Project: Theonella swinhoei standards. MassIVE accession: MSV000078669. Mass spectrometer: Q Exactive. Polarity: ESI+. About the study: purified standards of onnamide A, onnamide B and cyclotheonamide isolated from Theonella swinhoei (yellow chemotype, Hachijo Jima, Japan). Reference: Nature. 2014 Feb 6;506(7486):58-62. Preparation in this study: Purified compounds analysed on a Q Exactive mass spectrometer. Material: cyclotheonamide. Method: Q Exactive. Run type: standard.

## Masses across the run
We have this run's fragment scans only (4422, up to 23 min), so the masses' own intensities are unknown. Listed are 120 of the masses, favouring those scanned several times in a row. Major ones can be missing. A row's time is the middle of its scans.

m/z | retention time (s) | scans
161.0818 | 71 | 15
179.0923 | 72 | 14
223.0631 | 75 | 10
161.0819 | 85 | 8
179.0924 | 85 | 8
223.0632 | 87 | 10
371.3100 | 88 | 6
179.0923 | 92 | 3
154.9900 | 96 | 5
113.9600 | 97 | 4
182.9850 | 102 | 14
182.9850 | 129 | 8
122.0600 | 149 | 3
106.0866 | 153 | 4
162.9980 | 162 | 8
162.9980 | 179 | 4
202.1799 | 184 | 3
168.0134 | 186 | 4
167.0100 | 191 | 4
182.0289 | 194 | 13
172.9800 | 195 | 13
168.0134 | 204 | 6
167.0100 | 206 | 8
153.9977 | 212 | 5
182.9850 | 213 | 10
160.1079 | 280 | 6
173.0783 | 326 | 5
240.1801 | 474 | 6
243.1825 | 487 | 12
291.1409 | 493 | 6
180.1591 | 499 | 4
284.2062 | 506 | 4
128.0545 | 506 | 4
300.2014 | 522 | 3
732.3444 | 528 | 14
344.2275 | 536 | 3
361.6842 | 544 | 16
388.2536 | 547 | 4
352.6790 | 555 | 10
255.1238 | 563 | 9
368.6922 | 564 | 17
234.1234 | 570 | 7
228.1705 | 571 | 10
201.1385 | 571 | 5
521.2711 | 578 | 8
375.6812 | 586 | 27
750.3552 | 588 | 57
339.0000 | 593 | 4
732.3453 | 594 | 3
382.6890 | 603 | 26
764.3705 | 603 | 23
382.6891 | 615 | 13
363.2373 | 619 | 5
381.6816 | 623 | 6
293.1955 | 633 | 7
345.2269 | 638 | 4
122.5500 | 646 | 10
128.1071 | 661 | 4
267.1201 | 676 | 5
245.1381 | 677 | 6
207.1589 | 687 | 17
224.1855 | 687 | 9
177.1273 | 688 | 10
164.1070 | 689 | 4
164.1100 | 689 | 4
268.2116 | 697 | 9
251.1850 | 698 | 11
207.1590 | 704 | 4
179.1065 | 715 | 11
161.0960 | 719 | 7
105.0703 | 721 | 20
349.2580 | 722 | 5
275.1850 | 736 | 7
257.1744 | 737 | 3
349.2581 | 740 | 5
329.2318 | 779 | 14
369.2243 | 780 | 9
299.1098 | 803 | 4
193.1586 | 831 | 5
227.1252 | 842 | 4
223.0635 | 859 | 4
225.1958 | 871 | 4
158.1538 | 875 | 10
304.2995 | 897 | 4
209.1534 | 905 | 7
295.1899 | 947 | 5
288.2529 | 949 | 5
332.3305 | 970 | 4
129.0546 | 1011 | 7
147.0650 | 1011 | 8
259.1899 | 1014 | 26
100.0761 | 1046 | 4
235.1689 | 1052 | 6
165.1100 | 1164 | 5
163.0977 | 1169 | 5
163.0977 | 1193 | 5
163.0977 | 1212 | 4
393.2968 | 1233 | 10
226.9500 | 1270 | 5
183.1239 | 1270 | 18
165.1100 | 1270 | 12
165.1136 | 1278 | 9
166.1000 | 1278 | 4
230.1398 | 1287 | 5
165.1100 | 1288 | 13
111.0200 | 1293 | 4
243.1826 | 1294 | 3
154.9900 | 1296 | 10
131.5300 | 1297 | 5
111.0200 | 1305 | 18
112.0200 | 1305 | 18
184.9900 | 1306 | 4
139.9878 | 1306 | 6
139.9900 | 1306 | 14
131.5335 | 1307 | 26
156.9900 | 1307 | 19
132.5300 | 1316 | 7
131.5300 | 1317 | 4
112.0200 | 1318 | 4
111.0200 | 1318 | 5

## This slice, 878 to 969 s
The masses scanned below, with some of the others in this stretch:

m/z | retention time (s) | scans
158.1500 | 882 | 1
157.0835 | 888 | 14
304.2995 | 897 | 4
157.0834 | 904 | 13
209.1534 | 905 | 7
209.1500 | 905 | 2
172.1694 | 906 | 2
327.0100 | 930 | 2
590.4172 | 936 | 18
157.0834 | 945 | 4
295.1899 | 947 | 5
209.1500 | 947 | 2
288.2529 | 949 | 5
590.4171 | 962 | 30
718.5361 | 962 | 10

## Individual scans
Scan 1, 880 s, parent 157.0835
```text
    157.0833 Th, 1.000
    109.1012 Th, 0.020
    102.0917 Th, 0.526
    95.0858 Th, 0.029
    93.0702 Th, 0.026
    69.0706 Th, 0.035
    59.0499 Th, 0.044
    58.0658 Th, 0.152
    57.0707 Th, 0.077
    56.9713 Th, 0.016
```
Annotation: By mass alone: 59.0499 C3H7O+, 57.0707 C4H9+.

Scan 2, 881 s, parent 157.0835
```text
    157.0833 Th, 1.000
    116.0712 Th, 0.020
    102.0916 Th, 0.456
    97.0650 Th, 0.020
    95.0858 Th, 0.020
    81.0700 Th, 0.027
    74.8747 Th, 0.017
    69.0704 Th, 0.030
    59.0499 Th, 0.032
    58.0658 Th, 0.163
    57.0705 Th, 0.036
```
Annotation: By mass alone: 59.0499 C3H7O+, 57.0705 C4H9+.

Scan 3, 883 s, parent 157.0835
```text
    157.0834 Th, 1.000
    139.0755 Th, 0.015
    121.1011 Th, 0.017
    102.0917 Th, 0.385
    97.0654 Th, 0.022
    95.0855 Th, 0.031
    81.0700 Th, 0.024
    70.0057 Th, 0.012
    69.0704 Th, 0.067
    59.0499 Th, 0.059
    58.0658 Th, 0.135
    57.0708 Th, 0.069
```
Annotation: By mass alone: 59.0499 C3H7O+, 57.0708 C4H9+.

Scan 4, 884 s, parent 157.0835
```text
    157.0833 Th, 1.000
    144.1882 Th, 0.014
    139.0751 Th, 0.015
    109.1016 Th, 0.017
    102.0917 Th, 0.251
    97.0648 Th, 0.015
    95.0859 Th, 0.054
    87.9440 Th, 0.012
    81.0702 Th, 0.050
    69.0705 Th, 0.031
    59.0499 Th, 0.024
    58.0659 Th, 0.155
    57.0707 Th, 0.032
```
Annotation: By mass alone: 59.0499 C3H7O+, 57.0707 C4H9+.

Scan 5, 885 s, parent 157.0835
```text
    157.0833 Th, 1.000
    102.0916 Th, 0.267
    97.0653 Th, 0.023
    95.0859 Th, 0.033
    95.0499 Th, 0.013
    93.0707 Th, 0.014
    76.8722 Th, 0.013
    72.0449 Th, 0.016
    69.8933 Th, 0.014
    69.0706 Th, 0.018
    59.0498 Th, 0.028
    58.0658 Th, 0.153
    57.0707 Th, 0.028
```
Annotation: By mass alone: 59.0498 C3H7O+, 57.0707 C4H9+.

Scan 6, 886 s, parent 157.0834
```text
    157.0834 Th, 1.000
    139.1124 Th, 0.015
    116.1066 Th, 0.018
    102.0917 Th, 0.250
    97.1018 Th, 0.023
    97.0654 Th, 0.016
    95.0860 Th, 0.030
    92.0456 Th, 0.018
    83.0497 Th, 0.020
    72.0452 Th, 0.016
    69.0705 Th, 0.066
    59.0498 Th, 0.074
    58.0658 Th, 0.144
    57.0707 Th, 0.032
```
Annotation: Tentative composition C6H14NaO3+. The call may need more than this one scan.

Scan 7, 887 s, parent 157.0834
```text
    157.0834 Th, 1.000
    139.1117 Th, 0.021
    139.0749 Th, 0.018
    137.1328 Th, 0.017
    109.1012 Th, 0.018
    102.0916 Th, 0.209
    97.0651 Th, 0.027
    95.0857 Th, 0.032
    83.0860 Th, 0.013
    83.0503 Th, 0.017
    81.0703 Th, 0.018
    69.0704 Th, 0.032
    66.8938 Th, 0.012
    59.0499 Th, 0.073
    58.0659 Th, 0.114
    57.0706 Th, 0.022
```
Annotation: Tentative composition C6H14NaO3+. The call may need more than this one scan.

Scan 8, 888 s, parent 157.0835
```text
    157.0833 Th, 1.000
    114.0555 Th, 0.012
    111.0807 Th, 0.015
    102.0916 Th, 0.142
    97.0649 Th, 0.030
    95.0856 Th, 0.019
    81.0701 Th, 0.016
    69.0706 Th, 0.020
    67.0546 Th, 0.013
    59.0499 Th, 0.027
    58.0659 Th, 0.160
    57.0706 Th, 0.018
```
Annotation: By mass alone: 114.0555 C5H8NO2+, 59.0499 C3H7O+, 57.0706 C4H9+.

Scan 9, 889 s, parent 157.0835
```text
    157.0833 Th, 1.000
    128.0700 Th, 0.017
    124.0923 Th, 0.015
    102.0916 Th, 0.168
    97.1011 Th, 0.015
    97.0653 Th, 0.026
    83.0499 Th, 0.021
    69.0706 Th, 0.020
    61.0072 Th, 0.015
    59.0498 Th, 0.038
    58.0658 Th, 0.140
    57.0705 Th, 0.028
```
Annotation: By mass alone: 83.0499 C5H7O+, 59.0498 C3H7O+, 57.0705 C4H9+.

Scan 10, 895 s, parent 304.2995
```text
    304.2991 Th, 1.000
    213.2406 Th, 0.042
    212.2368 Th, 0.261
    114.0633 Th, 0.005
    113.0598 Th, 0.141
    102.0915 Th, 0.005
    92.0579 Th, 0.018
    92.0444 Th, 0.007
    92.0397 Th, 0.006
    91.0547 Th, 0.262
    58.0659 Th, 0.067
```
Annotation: Benzododecinium, CCCCCCCCCCCC[N+](C)(C)Cc1ccccc1 or a close isomer (C21H38N, [M]+). Confidence 0.96.
Assigned peaks: 58.0659 = C3H8N+ | 91.0547 = C7H7+ | 212.2368 = C14H30N+ loss of C7H8 | 304.2991 = C21H38N+ (precursor)

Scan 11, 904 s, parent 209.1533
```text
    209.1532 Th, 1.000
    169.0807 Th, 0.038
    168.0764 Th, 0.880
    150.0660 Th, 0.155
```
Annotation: Tentative composition C13H21O2+. Much of the strong signal is not assigned to this ion.

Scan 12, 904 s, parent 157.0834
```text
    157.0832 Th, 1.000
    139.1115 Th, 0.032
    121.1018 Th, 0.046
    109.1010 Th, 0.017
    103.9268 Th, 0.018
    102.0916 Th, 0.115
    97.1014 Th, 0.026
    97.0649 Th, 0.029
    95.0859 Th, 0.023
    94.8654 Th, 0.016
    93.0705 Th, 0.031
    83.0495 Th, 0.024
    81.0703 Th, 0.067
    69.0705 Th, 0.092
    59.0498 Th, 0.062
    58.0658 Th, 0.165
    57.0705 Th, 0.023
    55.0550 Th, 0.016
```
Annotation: Tentative composition C6H14NaO3+. The call may need more than this one scan.

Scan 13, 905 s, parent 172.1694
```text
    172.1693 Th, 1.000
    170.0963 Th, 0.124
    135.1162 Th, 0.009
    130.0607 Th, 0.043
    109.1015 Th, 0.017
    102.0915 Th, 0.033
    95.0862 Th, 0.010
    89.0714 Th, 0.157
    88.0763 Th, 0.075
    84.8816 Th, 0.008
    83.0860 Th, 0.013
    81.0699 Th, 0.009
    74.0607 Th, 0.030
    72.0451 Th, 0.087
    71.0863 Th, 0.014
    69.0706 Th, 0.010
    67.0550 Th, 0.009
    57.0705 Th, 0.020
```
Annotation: Ion C10H22NO+, likely [M+H]+ of C10H21NO; structure open.

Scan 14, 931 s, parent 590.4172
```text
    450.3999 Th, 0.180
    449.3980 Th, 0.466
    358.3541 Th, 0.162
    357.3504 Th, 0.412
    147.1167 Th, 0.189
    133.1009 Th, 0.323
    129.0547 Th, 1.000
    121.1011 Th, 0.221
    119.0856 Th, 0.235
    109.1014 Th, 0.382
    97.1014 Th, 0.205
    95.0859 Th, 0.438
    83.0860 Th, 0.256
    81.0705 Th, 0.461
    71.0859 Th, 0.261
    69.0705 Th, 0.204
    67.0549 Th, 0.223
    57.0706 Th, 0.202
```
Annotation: Tentative composition C31H61NO7P+. Confidence 0.90. Likely class: Glycerophospholipids.
Assigned peaks: 57.0706 = C4H9+ | 67.0549 = C5H7+ | 69.0705 = C5H9+ | 71.0859 = C5H11+ | 81.0705 = C6H9+ | 83.0860 = C6H11+ | 95.0859 = C7H11+ | 97.1014 = C7H13+ | 109.1014 = C8H13+ | 119.0856 = C9H11+ | 121.1011 = C9H13+ | 129.0547 = C6H9O3+ | 133.1009 = C10H13+ | 147.1167 = C11H15+ | 449.3980 = C29H53O3+ loss of C2H8NO4P

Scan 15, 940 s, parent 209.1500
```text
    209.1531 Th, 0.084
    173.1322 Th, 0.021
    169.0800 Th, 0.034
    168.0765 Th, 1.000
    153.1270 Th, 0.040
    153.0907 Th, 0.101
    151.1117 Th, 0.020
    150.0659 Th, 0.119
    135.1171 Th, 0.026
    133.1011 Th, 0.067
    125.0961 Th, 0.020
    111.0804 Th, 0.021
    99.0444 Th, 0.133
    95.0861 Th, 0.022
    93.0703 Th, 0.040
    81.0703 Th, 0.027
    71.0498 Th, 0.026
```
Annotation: Unknown.

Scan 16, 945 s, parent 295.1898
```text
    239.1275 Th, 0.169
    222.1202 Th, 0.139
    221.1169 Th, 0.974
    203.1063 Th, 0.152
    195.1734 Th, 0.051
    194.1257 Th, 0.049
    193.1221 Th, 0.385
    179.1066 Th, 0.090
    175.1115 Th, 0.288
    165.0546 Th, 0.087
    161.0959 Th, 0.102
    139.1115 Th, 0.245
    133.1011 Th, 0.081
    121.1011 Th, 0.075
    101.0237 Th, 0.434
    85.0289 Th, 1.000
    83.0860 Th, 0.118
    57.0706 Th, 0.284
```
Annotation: Ion C17H27O4+, likely [M+H]+ of C17H26O4; structure open. Confidence 0.88.
Assigned peaks: 57.0706 = C4H9+ | 83.0860 = C6H11+ | 85.0289 = C4H5O2+ | 101.0237 = C4H5O3+ loss of C13H22O | 121.1011 = C9H13+ loss of C8H14O4 | 133.1011 = C10H13+ loss of C7H14O4 | 139.1115 = C9H15O+ loss of C8H12O3 | 161.0959 = C11H13O+ loss of C6H14O3 | 165.0546 = C9H9O3+ loss of C8H18O | 175.1115 = C12H15O+ loss of C5H12O3 | 179.1066 = C11H15O2+ loss of C6H12O2 | 193.1221 = C12H17O2+ loss of C5H10O2 | 221.1169 = C13H17O3+ loss of C4H10O | 239.1275 = C13H19O4+ loss of C4H8

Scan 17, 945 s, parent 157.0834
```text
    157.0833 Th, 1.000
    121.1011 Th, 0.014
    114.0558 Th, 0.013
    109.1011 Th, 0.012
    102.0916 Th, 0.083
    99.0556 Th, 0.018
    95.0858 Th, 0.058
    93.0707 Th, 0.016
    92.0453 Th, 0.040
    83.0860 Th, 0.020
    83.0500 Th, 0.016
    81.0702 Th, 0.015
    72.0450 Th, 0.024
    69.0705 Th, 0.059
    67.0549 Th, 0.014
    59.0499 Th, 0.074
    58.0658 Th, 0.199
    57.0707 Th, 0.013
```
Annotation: By mass alone: 99.0556 C4H7N2O+, 59.0499 C3H7O+, 57.0707 C4H9+.

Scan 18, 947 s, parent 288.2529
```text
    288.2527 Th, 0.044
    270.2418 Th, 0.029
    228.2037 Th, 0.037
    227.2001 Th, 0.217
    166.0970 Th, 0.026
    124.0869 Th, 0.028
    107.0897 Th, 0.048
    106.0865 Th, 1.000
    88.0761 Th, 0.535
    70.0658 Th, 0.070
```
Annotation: Putatively Lauryl diethanolamide (C16H33NO3, [M+H]+): CCCCCCCCCCCC(=O)N(CCO)CCO The spectrum does not place double bonds or branches.
Assigned peaks: 70.0658 = C4H8N+ | 88.0761 = C4H10NO+ | 106.0865 = C4H12NO2+ loss of C12H22O | 227.2001 = C14H27O2+ loss of C2H7NO | 288.2527 = C16H34NO3+ (precursor)

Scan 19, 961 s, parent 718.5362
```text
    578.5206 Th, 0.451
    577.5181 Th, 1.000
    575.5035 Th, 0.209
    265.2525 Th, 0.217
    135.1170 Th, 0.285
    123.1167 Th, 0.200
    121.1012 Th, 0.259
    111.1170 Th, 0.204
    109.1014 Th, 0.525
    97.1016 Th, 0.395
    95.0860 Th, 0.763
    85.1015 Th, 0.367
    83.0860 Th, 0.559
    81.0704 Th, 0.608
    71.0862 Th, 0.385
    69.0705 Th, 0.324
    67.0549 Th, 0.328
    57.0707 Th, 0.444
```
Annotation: Lipid: PE 34:1 (C39H76NO8P, [M+H]+).
Assigned peaks: 57.0707 = C4H9+ | 67.0549 = C5H7+ | 69.0705 = C5H9+ | 71.0862 = C5H11+ | 81.0704 = C6H9+ | 83.0860 = C6H11+ | 85.1015 = C6H13+ | 95.0860 = C7H11+ | 97.1016 = C7H13+ | 109.1014 = C8H13+ | 111.1170 = C8H15+ | 121.1012 = C9H13+ | 123.1167 = C9H15+ | 135.1170 = C10H15+ | 265.2525 = C18H33O+ | 575.5035 = C37H67O4+ | 577.5181 = C37H69O4+ loss of C2H8NO4P

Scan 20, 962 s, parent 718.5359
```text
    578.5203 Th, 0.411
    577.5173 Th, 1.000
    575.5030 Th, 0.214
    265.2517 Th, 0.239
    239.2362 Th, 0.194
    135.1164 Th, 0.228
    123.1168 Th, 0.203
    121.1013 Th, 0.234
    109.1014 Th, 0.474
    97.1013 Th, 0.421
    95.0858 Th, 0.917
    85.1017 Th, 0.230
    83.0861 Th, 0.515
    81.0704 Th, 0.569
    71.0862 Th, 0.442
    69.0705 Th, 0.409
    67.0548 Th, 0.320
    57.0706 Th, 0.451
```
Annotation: Fragments are those of a phosphatidylethanolamine. Mass fits PE 34:1, C39H76NO8P, as [M+H]+.
Assigned peaks: 57.0706 = C4H9+ | 67.0548 = C5H7+ | 69.0705 = C5H9+ | 71.0862 = C5H11+ | 81.0704 = C6H9+ | 83.0861 = C6H11+ | 85.1017 = C6H13+ | 95.0858 = C7H11+ | 97.1013 = C7H13+ | 109.1014 = C8H13+ | 121.1013 = C9H13+ | 123.1168 = C9H15+ | 135.1164 = C10H15+ | 575.5030 = C37H67O4+

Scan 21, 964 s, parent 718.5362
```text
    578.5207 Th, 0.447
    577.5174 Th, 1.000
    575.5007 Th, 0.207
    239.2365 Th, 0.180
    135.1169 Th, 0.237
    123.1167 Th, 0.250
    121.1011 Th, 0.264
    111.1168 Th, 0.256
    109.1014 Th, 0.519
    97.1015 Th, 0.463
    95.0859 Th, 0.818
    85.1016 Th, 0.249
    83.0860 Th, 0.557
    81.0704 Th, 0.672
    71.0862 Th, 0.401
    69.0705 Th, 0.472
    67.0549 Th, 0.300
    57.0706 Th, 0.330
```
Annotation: Lipid: PE 34:1 (C39H76NO8P, [M+H]+).
Assigned peaks: 57.0706 = C4H9+ | 67.0549 = C5H7+ | 69.0705 = C5H9+ | 71.0862 = C5H11+ | 81.0704 = C6H9+ | 83.0860 = C6H11+ | 85.1016 = C6H13+ | 95.0859 = C7H11+ | 97.1015 = C7H13+ | 109.1014 = C8H13+ | 111.1168 = C8H15+ | 121.1011 = C9H13+ | 123.1167 = C9H15+ | 135.1169 = C10H15+ | 239.2365 = C16H31O+

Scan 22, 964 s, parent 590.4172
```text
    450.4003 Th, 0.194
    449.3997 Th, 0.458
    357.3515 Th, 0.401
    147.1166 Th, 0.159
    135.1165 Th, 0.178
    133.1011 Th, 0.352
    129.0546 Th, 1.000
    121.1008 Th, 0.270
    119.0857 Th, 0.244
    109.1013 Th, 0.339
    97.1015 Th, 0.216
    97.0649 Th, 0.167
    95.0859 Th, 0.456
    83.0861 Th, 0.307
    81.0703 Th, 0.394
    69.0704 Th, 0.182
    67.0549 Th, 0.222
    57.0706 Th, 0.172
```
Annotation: Tentative composition C31H61NO7P+. Confidence 0.90.
Assigned peaks: 57.0706 = C4H9+ | 67.0549 = C5H7+ | 69.0704 = C5H9+ | 81.0703 = C6H9+ | 83.0861 = C6H11+ | 95.0859 = C7H11+ | 97.0649 = C6H9O+ | 97.1015 = C7H13+ | 109.1013 = C8H13+ | 119.0857 = C9H11+ | 121.1008 = C9H13+ | 129.0546 = C6H9O3+ | 133.1011 = C10H13+ | 135.1165 = C10H15+ | 147.1166 = C11H15+ | 357.3515 = C26H45+ | 449.3997 = C29H53O3+ loss of C2H8NO4P

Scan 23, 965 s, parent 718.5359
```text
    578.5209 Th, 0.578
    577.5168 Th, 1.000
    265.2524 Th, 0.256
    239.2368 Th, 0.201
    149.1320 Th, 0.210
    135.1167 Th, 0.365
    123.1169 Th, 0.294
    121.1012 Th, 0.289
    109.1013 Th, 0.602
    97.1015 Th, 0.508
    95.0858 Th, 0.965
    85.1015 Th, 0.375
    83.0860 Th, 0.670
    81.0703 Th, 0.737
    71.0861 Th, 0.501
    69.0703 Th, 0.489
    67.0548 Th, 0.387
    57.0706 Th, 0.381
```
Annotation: Level 3: PE 34:1 | C39H76NO8P | [M+H]+.
Assigned peaks: 57.0706 = C4H9+ | 67.0548 = C5H7+ | 69.0703 = C5H9+ | 71.0861 = C5H11+ | 81.0703 = C6H9+ | 83.0860 = C6H11+ | 85.1015 = C6H13+ | 95.0858 = C7H11+ | 97.1015 = C7H13+ | 109.1013 = C8H13+ | 121.1012 = C9H13+ | 123.1169 = C9H15+ | 135.1167 = C10H15+ | 149.1320 = C11H17+ | 239.2368 = C16H31O+ | 265.2524 = C18H33O+

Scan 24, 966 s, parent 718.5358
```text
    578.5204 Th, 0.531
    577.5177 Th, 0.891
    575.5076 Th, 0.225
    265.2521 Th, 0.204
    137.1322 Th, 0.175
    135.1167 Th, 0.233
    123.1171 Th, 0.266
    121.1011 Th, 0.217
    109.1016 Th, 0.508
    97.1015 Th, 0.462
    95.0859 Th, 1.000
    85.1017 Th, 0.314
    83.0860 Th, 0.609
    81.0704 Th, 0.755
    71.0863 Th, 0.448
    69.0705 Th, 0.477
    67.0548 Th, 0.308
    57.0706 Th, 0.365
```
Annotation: Lipid: PE 34:1 (C39H76NO8P, [M+H]+).
Assigned peaks: 57.0706 = C4H9+ | 67.0548 = C5H7+ | 69.0705 = C5H9+ | 71.0863 = C5H11+ | 81.0704 = C6H9+ | 83.0860 = C6H11+ | 85.1017 = C6H13+ | 95.0859 = C7H11+ | 97.1015 = C7H13+ | 109.1016 = C8H13+ | 121.1011 = C9H13+ | 123.1171 = C9H15+ | 135.1167 = C10H15+ | 137.1322 = C10H17+ | 265.2521 = C18H33O+ | 577.5177 = C37H69O4+ loss of C2H8NO4P

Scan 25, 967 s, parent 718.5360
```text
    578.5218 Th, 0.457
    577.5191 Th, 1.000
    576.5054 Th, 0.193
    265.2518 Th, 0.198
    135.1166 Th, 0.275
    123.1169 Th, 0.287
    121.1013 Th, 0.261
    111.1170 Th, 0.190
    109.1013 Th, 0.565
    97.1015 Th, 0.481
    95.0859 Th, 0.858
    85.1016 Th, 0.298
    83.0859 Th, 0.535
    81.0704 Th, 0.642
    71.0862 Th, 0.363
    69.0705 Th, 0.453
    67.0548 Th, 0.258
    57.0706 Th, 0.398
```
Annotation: phosphatidylethanolamine; PE 34:1; C39H76NO8P; [M+H]+.
Assigned peaks: 57.0706 = C4H9+ | 67.0548 = C5H7+ | 69.0705 = C5H9+ | 71.0862 = C5H11+ | 81.0704 = C6H9+ | 83.0859 = C6H11+ | 85.1016 = C6H13+ | 95.0859 = C7H11+ | 97.1015 = C7H13+ | 109.1013 = C8H13+ | 111.1170 = C8H15+ | 121.1013 = C9H13+ | 123.1169 = C9H15+ | 135.1166 = C10H15+ | 577.5191 = C37H69O4+ loss of C2H8NO4P

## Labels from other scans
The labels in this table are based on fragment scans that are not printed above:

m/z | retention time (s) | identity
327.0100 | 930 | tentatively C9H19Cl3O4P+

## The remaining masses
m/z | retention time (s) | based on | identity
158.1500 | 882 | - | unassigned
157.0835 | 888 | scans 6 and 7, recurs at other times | tentatively C6H14NaO3+ (perhaps background, or a peak's tail)
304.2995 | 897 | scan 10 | Benzododecinium or an isomer, C21H38N [M]+, usually a lab contaminant
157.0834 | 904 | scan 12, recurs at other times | tentatively C6H14NaO3+ (perhaps background, or a peak's tail)
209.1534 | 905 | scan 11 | tentatively C13H21O2+ (the spectrum may be mixed)
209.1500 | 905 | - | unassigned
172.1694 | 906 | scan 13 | probably C10H21NO [M+H]+
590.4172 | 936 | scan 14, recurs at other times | tentatively C31H61NO7P+ (perhaps background, or a peak's tail)
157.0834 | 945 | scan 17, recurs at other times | unassigned (perhaps background, or a peak's tail)
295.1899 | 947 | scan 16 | probably C17H26O4 [M+H]+
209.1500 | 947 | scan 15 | unassigned
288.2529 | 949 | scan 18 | putatively Lauryl diethanolamide or an isomer, C16H33NO3 [M+H]+, usually a lab contaminant
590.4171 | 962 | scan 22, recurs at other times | tentatively C31H61NO7P+ (perhaps background, or a peak's tail)
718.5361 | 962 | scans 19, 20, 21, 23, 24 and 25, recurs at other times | PE 34:1, C39H76NO8P [M+H]+ (perhaps background, or a peak's tail)